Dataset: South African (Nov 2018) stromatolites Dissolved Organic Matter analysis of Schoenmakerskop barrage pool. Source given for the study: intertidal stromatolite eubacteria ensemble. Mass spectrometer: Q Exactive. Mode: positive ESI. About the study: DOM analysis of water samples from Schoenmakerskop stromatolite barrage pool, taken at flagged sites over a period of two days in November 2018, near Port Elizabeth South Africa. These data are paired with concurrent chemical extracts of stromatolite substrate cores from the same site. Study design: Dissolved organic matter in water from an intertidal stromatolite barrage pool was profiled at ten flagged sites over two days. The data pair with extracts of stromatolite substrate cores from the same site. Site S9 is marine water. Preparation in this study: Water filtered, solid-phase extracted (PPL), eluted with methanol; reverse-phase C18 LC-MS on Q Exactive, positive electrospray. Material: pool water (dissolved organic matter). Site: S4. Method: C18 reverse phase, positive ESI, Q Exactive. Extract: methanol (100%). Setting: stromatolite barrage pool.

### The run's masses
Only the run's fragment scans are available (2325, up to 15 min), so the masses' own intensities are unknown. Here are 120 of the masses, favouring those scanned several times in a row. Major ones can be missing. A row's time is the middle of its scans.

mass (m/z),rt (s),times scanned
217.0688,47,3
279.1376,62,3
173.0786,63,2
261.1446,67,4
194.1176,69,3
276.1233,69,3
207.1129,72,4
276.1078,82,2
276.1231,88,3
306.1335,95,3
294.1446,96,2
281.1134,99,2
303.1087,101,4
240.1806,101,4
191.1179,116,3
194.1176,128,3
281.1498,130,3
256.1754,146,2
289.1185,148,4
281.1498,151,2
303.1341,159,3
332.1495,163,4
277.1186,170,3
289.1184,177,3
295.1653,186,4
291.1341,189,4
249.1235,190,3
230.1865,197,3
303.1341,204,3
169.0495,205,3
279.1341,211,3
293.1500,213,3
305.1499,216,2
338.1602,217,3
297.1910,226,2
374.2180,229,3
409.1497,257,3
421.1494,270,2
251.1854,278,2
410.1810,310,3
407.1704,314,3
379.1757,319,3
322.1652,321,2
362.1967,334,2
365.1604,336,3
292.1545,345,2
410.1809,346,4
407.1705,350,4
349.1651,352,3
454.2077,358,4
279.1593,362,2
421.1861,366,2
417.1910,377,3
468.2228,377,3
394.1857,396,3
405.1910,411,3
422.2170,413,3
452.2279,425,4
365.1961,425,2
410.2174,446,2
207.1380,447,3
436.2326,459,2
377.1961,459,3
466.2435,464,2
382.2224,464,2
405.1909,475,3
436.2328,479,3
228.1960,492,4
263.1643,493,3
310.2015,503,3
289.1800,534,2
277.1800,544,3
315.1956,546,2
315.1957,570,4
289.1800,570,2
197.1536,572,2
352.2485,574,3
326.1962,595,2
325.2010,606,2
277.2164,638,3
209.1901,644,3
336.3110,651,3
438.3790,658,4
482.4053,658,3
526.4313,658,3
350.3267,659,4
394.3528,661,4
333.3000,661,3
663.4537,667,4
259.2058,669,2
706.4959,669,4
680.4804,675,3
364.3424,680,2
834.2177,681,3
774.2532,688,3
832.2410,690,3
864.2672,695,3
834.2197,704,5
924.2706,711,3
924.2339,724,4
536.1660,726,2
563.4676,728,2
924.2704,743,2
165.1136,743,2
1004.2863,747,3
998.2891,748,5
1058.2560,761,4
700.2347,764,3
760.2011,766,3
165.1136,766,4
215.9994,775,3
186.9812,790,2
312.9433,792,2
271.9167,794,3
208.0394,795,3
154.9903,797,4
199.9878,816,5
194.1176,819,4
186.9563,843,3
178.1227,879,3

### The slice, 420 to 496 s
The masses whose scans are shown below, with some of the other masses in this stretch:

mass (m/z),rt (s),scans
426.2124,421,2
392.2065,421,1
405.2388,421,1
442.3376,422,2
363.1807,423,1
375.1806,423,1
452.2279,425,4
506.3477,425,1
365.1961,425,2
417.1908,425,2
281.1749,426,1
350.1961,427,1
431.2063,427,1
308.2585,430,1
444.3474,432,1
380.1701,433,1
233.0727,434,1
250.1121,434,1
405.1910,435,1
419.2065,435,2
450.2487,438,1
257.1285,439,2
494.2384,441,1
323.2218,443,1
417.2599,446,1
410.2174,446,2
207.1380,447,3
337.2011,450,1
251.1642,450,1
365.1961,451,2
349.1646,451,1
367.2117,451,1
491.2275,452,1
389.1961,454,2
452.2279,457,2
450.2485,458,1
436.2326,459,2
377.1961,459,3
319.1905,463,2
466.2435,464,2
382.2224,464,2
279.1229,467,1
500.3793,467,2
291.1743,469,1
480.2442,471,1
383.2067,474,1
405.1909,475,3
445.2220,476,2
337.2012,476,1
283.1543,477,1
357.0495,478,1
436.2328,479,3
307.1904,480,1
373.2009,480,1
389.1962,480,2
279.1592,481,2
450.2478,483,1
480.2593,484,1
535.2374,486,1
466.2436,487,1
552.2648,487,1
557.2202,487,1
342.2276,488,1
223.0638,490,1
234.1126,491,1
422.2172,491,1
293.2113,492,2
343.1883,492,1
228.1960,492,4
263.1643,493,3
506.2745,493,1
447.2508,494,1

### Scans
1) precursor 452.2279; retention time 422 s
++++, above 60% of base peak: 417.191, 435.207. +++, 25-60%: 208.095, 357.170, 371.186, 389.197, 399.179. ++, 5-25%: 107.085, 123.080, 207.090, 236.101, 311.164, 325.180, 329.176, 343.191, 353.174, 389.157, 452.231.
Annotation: Ion formula C23H34NO8+; adduct and structure open.
Peak assignments:
  107.085 C8H11+
  123.080 C8H11O+
  207.090 C11H13NO3+•
  311.164 C20H23O3+
  325.180 C21H25O3+
  329.176 C20H25O4+
  343.191 C21H27O4+
  353.174 C22H25O4+
  357.170 C21H25O5+
  371.186 C22H27O5+
  389.197 C22H29O6+ (loss of CH5NO2)
  417.191 C23H29O7+ (loss of H2O + NH3)
  452.231 C23H34NO8+ (precursor)

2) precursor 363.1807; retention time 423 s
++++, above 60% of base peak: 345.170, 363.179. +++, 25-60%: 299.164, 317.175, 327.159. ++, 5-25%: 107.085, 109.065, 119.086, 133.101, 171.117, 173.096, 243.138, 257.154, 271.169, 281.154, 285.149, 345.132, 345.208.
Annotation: Ion formula C20H27O6+; adduct and structure open.
Peak assignments:
  107.085 C8H11+
  109.065 C7H9O+
  119.086 C9H11+
  133.101 C10H13+
  171.117 C13H15+
  173.096 C12H13O+
  243.138 C16H19O2+
  257.154 C17H21O2+
  271.169 C18H23O2+ (loss of C2H4O4)
  281.154 C19H21O2+
  285.149 C18H21O3+ (loss of C2H6O3)
  299.164 C19H23O3+ (loss of CH2O2 + H2O)
  317.175 C19H25O4+ (loss of CH2O2)
  327.159 C20H23O4+ (loss of 2 H2O)
  345.170 C20H25O5+ (loss of H2O)
  363.179 C20H27O6+ (precursor)

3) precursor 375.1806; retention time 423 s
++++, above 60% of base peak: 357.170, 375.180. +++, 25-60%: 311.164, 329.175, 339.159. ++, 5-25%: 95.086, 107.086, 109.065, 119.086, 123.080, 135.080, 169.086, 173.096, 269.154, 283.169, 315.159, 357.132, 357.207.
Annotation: Ion formula C21H27O6+; adduct and structure open.
Peak assignments:
  95.086 C7H11+
  107.086 C8H11+
  109.065 C7H9O+
  119.086 C9H11+
  123.080 C8H11O+
  135.080 C9H11O+
  169.086 C9H13O3+
  173.096 C12H13O+
  269.154 C18H21O2+
  283.169 C19H23O2+ (loss of C2H4O4)
  311.164 C20H23O3+ (loss of CH2O2 + H2O)
  315.159 C19H23O4+ (loss of C2H4O2)
  329.175 C20H25O4+ (loss of CH2O2)
  339.159 C21H23O4+ (loss of 2 H2O)
  357.170 C21H25O5+ (loss of H2O)
  375.180 C21H27O6+ (precursor)

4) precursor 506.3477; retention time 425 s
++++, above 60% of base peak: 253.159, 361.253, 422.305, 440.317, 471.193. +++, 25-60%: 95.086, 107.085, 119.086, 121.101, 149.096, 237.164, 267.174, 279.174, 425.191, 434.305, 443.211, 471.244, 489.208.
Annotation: Ion formula C29H48NO6+; adduct and structure open. This scan alone may not settle the call.
Peak assignments:
  95.086 C7H11+
  107.085 C8H11+
  119.086 C9H11+
  149.096 C10H13O+
  237.164 C18H21+
  253.159 C18H21O+
  267.174 C19H23O+
  361.253 C26H33O+
  422.305 C28H40NO2+
  434.305 C29H40NO2+
  440.317 C28H42NO3+

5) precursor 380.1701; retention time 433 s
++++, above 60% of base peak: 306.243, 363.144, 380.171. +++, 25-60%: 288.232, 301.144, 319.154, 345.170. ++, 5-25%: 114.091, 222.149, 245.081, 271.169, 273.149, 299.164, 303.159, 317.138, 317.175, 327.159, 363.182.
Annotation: Likely formula C19H22O7 ([M+NH4]+, ion C19H26NO7+).

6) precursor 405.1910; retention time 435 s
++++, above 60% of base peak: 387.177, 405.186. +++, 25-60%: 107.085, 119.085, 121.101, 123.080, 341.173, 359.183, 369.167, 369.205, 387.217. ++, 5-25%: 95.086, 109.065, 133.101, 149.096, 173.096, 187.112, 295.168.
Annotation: By mass alone: 149.096 C10H13O+, 133.101 C10H13+, 123.080 C8H11O+, 119.085 C9H11+, 109.065 C7H9O+, 107.085 C8H11+, 95.086 C7H11+.

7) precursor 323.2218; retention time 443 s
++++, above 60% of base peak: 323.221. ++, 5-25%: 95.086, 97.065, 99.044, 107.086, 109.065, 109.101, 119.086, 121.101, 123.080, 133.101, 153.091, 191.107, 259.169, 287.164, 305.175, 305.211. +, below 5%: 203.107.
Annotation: Ion formula C19H31O4+; adduct and structure open.
Peak assignments:
  95.086 C7H11+
  97.065 C6H9O+
  99.044 C5H7O2+
  107.086 C8H11+
  109.065 C7H9O+
  109.101 C8H13+
  119.086 C9H11+
  123.080 C8H11O+
  133.101 C10H13+
  153.091 C9H13O2+
  191.107 C12H15O2+
  259.169 C17H23O2+
  305.211 C19H29O3+ (loss of H2O)
  323.221 C19H31O4+ (precursor)

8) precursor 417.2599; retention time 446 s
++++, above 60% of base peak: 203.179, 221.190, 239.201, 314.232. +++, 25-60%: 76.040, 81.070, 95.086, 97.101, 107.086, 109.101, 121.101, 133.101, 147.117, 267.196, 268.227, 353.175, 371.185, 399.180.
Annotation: By mass alone: 147.117 C11H15+, 133.101 C10H13+, 109.101 C8H13+, 107.086 C8H11+, 97.101 C7H13+, 95.086 C7H11+, 81.070 C6H9+, 76.040 C2H6NO2+. Tentative formulas, best first: C20H37N2O7+ 0.39.

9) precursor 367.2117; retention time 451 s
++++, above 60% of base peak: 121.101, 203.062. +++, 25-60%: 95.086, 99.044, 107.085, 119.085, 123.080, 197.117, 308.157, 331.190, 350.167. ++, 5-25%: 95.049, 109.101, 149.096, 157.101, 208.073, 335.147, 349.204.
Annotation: Likely formula C20H30O6 ([M+H]+, ion C20H31O6+).
Peak assignments:
  95.049 C6H7O+
  95.086 C7H11+
  99.044 C5H7O2+
  107.085 C8H11+
  109.101 C8H13+
  119.085 C9H11+
  123.080 C8H11O+
  149.096 C10H13O+
  157.101 C12H13+
  197.117 C11H17O3+
  208.073 C11H12O4+•
  331.190 C20H27O4+ (loss of 2 H2O)

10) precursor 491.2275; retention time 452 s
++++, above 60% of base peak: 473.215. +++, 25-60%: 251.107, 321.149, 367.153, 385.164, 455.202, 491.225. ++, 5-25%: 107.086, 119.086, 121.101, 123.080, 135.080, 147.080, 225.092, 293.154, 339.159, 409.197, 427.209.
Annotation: Ion formula C26H35O9+; adduct and structure open.
Peak assignments:
  107.086 C8H11+
  119.086 C9H11+
  123.080 C8H11O+
  135.080 C9H11O+
  147.080 C10H11O+
  225.092 C15H13O2+
  251.107 C17H15O2+
  293.154 C20H21O2+
  339.159 C21H23O4+
  385.164 C22H25O6+
  491.225 C26H35O9+ (precursor)

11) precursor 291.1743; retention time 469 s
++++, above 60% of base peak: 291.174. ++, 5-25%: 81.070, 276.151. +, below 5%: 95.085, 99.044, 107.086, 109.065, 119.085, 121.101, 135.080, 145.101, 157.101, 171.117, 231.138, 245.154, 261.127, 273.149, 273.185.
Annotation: By mass alone: 171.117 C13H15+, 157.101 C12H13+, 145.101 C11H13+, 135.080 C9H11O+, 119.085 C9H11+, 109.065 C7H9O+, 107.086 C8H11+, 99.044 C5H7O2+, 95.085 C7H11+, 81.070 C6H9+.

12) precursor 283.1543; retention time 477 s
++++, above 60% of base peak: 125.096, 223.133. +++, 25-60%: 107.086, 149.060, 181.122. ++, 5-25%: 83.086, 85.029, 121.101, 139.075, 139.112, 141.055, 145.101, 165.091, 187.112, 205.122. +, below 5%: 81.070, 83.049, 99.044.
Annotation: Likely formula C15H22O5 ([M+H]+, ion C15H23O5+).
Peak assignments:
  83.086 C6H11+
  85.029 C4H5O2+
  107.086 C8H11+
  125.096 C8H13O+
  139.075 C8H11O2+
  139.112 C9H15O+
  141.055 C7H9O3+
  145.101 C11H13+
  149.060 C9H9O2+
  165.091 C10H13O2+
  181.122 C11H17O2+
  187.112 C13H15O+
  205.122 C13H17O2+ (loss of C2H6O3)
  223.133 C13H19O3+ (loss of C2H4O2)

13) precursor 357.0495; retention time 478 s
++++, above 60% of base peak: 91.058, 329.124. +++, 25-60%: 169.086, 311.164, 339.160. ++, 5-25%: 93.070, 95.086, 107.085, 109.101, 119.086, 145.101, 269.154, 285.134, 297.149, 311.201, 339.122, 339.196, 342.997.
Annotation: By mass alone: 169.086 C9H13O3+, 145.101 C11H13+, 119.086 C9H11+, 109.101 C8H13+, 107.085 C8H11+, 95.086 C7H11+, 93.070 C7H9+.

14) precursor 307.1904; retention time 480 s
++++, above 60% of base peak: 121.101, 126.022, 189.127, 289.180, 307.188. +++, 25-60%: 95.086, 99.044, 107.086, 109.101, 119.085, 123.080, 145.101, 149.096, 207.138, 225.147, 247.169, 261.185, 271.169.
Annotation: Losses from the precursor: H2O to 289.180, 2 H2O to 271.169, CH2O2 to 261.185, C2H4O2 to 247.169. By mass alone: 149.096 C10H13O+, 145.101 C11H13+, 123.080 C8H11O+, 119.085 C9H11+, 109.101 C8H13+, 107.086 C8H11+, 99.044 C5H7O2+, 95.086 C7H11+.

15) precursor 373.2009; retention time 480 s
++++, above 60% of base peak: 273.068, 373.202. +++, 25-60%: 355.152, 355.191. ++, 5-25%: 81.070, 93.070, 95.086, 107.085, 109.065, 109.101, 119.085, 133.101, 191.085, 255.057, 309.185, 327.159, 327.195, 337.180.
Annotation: Tentative composition C22H29O5+.
Peak assignments:
  81.070 C6H9+
  93.070 C7H9+
  95.086 C7H11+
  107.085 C8H11+
  109.065 C7H9O+
  109.101 C8H13+
  119.085 C9H11+
  133.101 C10H13+
  191.085 C15H11+
  309.185 C21H25O2+ (loss of CH2O2 + H2O)
  327.159 C20H23O4+ (loss of C2H6O)
  327.195 C21H27O3+ (loss of CH2O2)
  337.180 C22H25O3+ (loss of 2 H2O)
  355.191 C22H27O4+ (loss of H2O)
  373.202 C22H29O5+ (precursor)

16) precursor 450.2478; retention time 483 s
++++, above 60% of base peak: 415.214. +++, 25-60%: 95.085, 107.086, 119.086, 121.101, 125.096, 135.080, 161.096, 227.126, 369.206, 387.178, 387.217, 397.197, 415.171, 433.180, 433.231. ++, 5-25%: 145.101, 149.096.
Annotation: Likely formula C24H32O7 ([M+NH4]+, ion C24H36NO7+).
Peak assignments:
  95.085 C7H11+
  107.086 C8H11+
  119.086 C9H11+
  125.096 C8H13O+
  135.080 C9H11O+
  145.101 C11H13+
  149.096 C10H13O+
  161.096 C11H13O+
  369.206 C23H29O4+
  387.217 C23H31O5+ (loss of CH5NO2)

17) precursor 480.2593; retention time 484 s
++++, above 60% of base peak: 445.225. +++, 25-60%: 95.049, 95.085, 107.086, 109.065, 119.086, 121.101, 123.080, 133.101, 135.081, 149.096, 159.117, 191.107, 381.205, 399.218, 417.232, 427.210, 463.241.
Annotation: Likely formula C25H34O8 ([M+NH4]+, ion C25H38NO8+).
Peak assignments:
  95.049 C6H7O+
  95.085 C7H11+
  107.086 C8H11+
  109.065 C7H9O+
  119.086 C9H11+
  123.080 C8H11O+
  133.101 C10H13+
  135.081 C9H11O+
  149.096 C10H13O+
  159.117 C12H15+
  191.107 C12H15O2+
  381.205 C24H29O4+

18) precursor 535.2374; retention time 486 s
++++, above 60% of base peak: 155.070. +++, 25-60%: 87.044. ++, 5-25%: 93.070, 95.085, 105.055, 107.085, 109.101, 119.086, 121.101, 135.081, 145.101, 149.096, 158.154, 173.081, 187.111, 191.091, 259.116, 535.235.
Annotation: [M+H]+ of C24H38O13, probably CC(O)CC(=O)OC(C)CC(=O)OC(C)CC(=O)OC(C)CC(=O)OC(C)CC(=O)OC(C)CC(=O)O.
Peak assignments:
  87.044 C4H7O2+
  93.070 C7H9+
  95.085 C7H11+
  105.055 C4H9O3+
  107.085 C8H11+
  109.101 C8H13+
  119.086 C9H11+
  135.081 C9H11O+
  145.101 C11H13+
  149.096 C10H13O+
  155.070 C8H11O3+
  173.081 C8H13O4+
  187.111 C13H15O+
  191.091 C8H15O5+
  535.235 C24H39O13+ (precursor)
Structure candidates for C24H38O13 [M+H]+, most likely first:
  CC(O)CC(=O)OC(C)CC(=O)OC(C)CC(=O)OC(C)CC(=O)OC(C)CC(=O)OC(C)CC(=O)O, p=0.71
  not listed, p=0.29

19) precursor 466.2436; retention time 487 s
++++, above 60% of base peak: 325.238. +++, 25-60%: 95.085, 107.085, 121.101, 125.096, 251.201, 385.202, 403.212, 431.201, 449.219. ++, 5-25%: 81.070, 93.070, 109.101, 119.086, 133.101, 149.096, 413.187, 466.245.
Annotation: Likely formula C24H32O8 ([M+NH4]+, ion C24H36NO8+).
Peak assignments:
  81.070 C6H9+
  93.070 C7H9+
  95.085 C7H11+
  107.085 C8H11+
  109.101 C8H13+
  119.086 C9H11+
  125.096 C8H13O+
  133.101 C10H13+
  149.096 C10H13O+
  251.201 C16H27O2+
  325.238 C19H33O4+
  385.202 C23H29O5+
  403.212 C23H31O6+ (loss of CH5NO2)
  466.245 C24H36NO8+ (precursor)

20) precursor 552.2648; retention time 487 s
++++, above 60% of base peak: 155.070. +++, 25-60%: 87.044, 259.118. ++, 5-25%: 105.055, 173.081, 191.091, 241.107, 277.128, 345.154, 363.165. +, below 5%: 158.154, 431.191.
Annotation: Comes out with scan 18, and together they fit one molecule, C24H38O13, as [M+H]+ there and [M+NH4]+ here. [M+NH4]+ of C24H38O13, probably CC(O)CC(=O)OC(C)CC(=O)OC(C)CC(=O)OC(C)CC(=O)OC(C)CC(=O)OC(C)CC(=O)O. Class: Carboxylic acids and derivatives.
Peak assignments:
  87.044 C4H7O2+
  105.055 C4H9O3+
  155.070 C8H11O3+
  173.081 C8H13O4+
  191.091 C8H15O5+
  241.107 C12H17O5+
  259.118 C12H19O6+
  277.128 C12H21O7+
  345.154 C16H25O8+
  363.165 C16H27O9+
Structure candidates for C24H38O13 [M+NH4]+, most likely first:
  CC(O)CC(=O)OC(C)CC(=O)OC(C)CC(=O)OC(C)CC(=O)OC(C)CC(=O)OC(C)CC(=O)O, p=0.76
  not listed, p=0.24

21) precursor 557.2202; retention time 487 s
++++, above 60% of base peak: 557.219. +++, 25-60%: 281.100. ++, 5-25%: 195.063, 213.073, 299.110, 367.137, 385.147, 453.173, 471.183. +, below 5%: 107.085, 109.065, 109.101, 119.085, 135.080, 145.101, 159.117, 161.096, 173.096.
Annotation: Comes out with scan 18, and together they fit one molecule, C24H38O13, as [M+H]+ there and [M+Na]+ here. [M+Na]+ of C24H38O13, probably CC(O)CC(=O)OC(C)CC(=O)OC(C)CC(=O)OC(C)CC(=O)OC(C)CC(=O)OC(C)CC(=O)O. Class: Carboxylic acids and derivatives.
Peak assignments:
  107.085 C8H11+
  109.065 C7H9O+
  109.101 C8H13+
  119.085 C9H11+
  135.080 C9H11O+
  145.101 C11H13+
  159.117 C12H15+
  161.096 C11H13O+
  173.096 C12H13O+
  195.063 C8H12NaO4+
  213.073 C8H14NaO5+
  281.100 C12H18NaO6+
  299.110 C12H20NaO7+
  367.137 C16H24NaO8+
  385.147 C16H26NaO9+
  453.173 C20H30NaO10+
  471.183 C20H32NaO11+ (loss of C4H6O2)
  557.219 C24H38NaO13+ (precursor)
Structure candidates for C24H38O13 [M+Na]+, most likely first:
  CC(O)CC(=O)OC(C)CC(=O)OC(C)CC(=O)OC(C)CC(=O)OC(C)CC(=O)OC(C)CC(=O)O, p=0.76
  not listed, p=0.24

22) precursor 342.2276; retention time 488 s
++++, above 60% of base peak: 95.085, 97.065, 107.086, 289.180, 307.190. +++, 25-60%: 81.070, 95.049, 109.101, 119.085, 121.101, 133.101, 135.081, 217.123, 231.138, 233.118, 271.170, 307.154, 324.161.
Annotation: Tentative composition C18H32NO5+.
Peak assignments:
  81.070 C6H9+
  95.049 C6H7O+
  95.085 C7H11+
  97.065 C6H9O+
  107.086 C8H11+
  109.101 C8H13+
  119.085 C9H11+
  133.101 C10H13+
  135.081 C9H11O+
  231.138 C15H19O2+
  271.170 C18H23O2+
  289.180 C18H25O3+ (loss of 2 H2O + NH3)
  307.190 C18H27O4+ (loss of H2O + NH3)

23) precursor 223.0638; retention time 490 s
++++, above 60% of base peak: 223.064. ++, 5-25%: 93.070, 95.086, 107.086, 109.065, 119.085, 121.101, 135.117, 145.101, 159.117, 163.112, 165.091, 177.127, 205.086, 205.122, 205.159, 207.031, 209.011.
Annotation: By mass alone: 119.085 C9H11+, 109.065 C7H9O+, 107.086 C8H11+, 95.086 C7H11+, 93.070 C7H9+.

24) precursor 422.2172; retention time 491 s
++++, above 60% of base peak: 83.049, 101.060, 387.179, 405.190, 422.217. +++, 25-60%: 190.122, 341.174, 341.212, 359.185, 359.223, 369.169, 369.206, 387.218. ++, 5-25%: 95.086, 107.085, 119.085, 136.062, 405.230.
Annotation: Tentative composition C22H32NO7+.
Peak assignments:
  83.049 C5H7O+
  95.086 C7H11+
  101.060 C5H9O2+
  107.085 C8H11+
  119.085 C9H11+
  190.122 C12H16NO+
  341.174 C21H25O4+
  359.185 C21H27O5+ (loss of CH5NO2)
  369.169 C22H25O5+ (loss of 2 H2O + NH3)
  405.190 C22H29O7+ (loss of NH3)
  422.217 C22H32NO7+ (precursor)

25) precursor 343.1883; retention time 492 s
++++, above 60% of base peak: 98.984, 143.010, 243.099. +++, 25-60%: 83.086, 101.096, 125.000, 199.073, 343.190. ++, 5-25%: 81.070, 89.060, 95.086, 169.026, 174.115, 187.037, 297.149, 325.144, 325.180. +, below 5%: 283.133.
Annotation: [M+H]+ of C14H31O7P; best candidate, uncertain: bis(2-butoxyethyl) 2-hydroxyethyl phosphate, CCCCOCCOP(=O)(OCCO)OCCOCCCC. Class: Organic phosphoric acids and derivatives.
Peak assignments:
  81.070 C6H9+
  83.086 C6H11+
  89.060 C4H9O2+
  95.086 C7H11+
  98.984 H4O4P+
  101.096 C6H13O+
  125.000 C2H6O4P+
  143.010 C2H8O5P+
  169.026 C4H10O5P+
  187.037 C4H12O6P+
  199.073 C6H16O5P+
  243.099 C8H20O6P+
  343.190 C14H32O7P+ (precursor)
Structure candidates for C14H31O7P [M+H]+, most likely first:
  bis(2-butoxyethyl) 2-hydroxyethyl phosphate, CCCCOCCOP(=O)(OCCO)OCCOCCCC, p=0.62
  CCCCOCCOCCOP(=O)(O)OCCOCCCC (in silico), p=0.05
  not listed, p=0.33

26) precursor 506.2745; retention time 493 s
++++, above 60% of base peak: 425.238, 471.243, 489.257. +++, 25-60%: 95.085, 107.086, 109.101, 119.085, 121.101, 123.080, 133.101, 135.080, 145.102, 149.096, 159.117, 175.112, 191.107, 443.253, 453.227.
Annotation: Tentative composition C27H40NO8+.
Peak assignments:
  95.085 C7H11+
  107.086 C8H11+
  109.101 C8H13+
  119.085 C9H11+
  123.080 C8H11O+
  133.101 C10H13+
  135.080 C9H11O+
  145.102 C11H13+
  149.096 C10H13O+
  159.117 C12H15+
  175.112 C12H15O+
  191.107 C12H15O2+
  453.227 C27H33O6+ (loss of 2 H2O + NH3)

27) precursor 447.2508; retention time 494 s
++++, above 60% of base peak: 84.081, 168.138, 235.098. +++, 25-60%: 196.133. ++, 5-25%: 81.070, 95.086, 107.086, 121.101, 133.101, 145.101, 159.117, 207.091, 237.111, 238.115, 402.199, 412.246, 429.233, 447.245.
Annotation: [M+H]+ of C25H30N6O2, probably CCCCC(=O)NC1(C(=O)NCc2ccc(-c3ccccc3-c3nn[nH]n3)cc2)CCCC1.
Peak assignments:
  81.070 C6H9+
  84.081 C5H10N+
  95.086 C7H11+
  107.086 C8H11+
  133.101 C10H13+
  145.101 C11H13+
  159.117 C12H15+
  168.138 C10H18NO+ from *C1(NC(=O)CCCC)CCCC1
  196.133 C11H18NO2+ from *C(=O)C1(NC(=O)CCCC)CCCC1
  207.091 C14H11N2+
  235.098 C14H11N4+ from *Cc1ccc(-c2ccccc2-c2nn[nH]n2)cc1
Structure candidates for C25H30N6O2 [M+H]+, most likely first:
  CCCCC(=O)NC1(C(=O)NCc2ccc(-c3ccccc3-c3nn[nH]n3)cc2)CCCC1, p=0.70
  not listed, p=0.30

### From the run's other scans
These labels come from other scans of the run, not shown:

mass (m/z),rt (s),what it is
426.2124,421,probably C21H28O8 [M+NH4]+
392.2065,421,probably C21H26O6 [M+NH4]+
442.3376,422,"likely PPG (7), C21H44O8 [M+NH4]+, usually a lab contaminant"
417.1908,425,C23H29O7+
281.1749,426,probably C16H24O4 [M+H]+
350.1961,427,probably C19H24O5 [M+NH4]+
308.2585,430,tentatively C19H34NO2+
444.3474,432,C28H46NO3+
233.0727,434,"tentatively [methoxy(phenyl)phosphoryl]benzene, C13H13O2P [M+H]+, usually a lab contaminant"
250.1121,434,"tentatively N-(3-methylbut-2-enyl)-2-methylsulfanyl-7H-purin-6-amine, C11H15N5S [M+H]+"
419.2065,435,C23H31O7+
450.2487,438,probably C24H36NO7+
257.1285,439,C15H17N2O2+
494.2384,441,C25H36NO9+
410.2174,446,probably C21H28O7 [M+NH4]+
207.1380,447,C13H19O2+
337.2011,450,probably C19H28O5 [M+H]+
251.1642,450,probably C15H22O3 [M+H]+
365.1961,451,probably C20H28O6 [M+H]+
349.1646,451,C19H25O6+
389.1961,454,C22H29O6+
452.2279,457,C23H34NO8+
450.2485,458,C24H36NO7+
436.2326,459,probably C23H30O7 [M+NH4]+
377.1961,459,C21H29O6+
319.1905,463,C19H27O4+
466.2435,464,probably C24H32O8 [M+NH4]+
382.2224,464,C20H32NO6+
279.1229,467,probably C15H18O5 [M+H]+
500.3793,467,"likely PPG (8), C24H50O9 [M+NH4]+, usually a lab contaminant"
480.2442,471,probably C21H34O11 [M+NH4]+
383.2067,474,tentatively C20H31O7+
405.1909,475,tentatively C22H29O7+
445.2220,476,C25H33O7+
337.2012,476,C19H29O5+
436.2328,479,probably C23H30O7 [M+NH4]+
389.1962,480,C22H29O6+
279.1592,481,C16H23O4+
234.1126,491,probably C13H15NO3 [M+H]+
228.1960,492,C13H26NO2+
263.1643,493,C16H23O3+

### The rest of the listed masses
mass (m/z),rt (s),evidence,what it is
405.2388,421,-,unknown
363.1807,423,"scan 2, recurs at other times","C20H27O6+ (perhaps background, or a peak's tail)"
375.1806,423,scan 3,C21H27O6+
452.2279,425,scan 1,C23H34NO8+
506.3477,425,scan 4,probably C29H48NO6+
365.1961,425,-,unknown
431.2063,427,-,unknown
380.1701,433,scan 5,probably C19H22O7 [M+NH4]+
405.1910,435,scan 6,unknown
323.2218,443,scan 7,C19H31O4+
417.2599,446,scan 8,unknown
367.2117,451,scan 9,probably C20H30O6 [M+H]+
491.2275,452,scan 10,C26H35O9+
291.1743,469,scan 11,unknown
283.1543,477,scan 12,probably C15H22O5 [M+H]+
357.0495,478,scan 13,unknown
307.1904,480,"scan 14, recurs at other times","unknown (perhaps background, or a peak's tail)"
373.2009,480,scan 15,tentatively C22H29O5+
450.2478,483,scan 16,probably C24H32O7 [M+NH4]+
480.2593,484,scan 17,probably C25H34O8 [M+NH4]+
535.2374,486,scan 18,"likely CC(O)CC(=O)OC(C)CC(=O)OC(C)CC(=O)OC(C)CC(=O)OC(C)CC(=O)OC(C)CC(=O)O, C24H38O13 [M+H]+, usually a lab contaminant"
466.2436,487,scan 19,probably C24H32O8 [M+NH4]+
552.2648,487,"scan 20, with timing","probably [M+NH4]+ of the molecule that gives 535.2374 (C24H38O13), usually a lab contaminant"
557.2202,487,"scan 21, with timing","probably [M+Na]+ of the molecule that gives 535.2374 (C24H38O13), usually a lab contaminant"
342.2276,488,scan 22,tentatively C18H32NO5+
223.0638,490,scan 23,unknown
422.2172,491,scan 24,tentatively C22H32NO7+
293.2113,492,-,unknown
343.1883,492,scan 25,"tentatively bis(2-butoxyethyl) 2-hydroxyethyl phosphate, C14H31O7P [M+H]+, usually a lab contaminant"
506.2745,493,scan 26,tentatively C27H40NO8+
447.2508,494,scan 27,"likely CCCCC(=O)NC1(C(=O)NCc2ccc(-c3ccccc3-c3nn[nH]n3)cc2)CCCC1, C25H30N6O2 [M+H]+"

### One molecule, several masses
- At 486 s, 3 masses probably come from one molecule, likely CC(O)CC(=O)OC(C)CC(=O)OC(C)CC(=O)OC(C)CC(=O)OC(C)CC(=O)OC(C)CC(=O)O (C24H38O13), usually a lab contaminant: 535.2374 [M+H]+, 557.2202 [M+Na]+ and 552.2648 [M+NH4]+.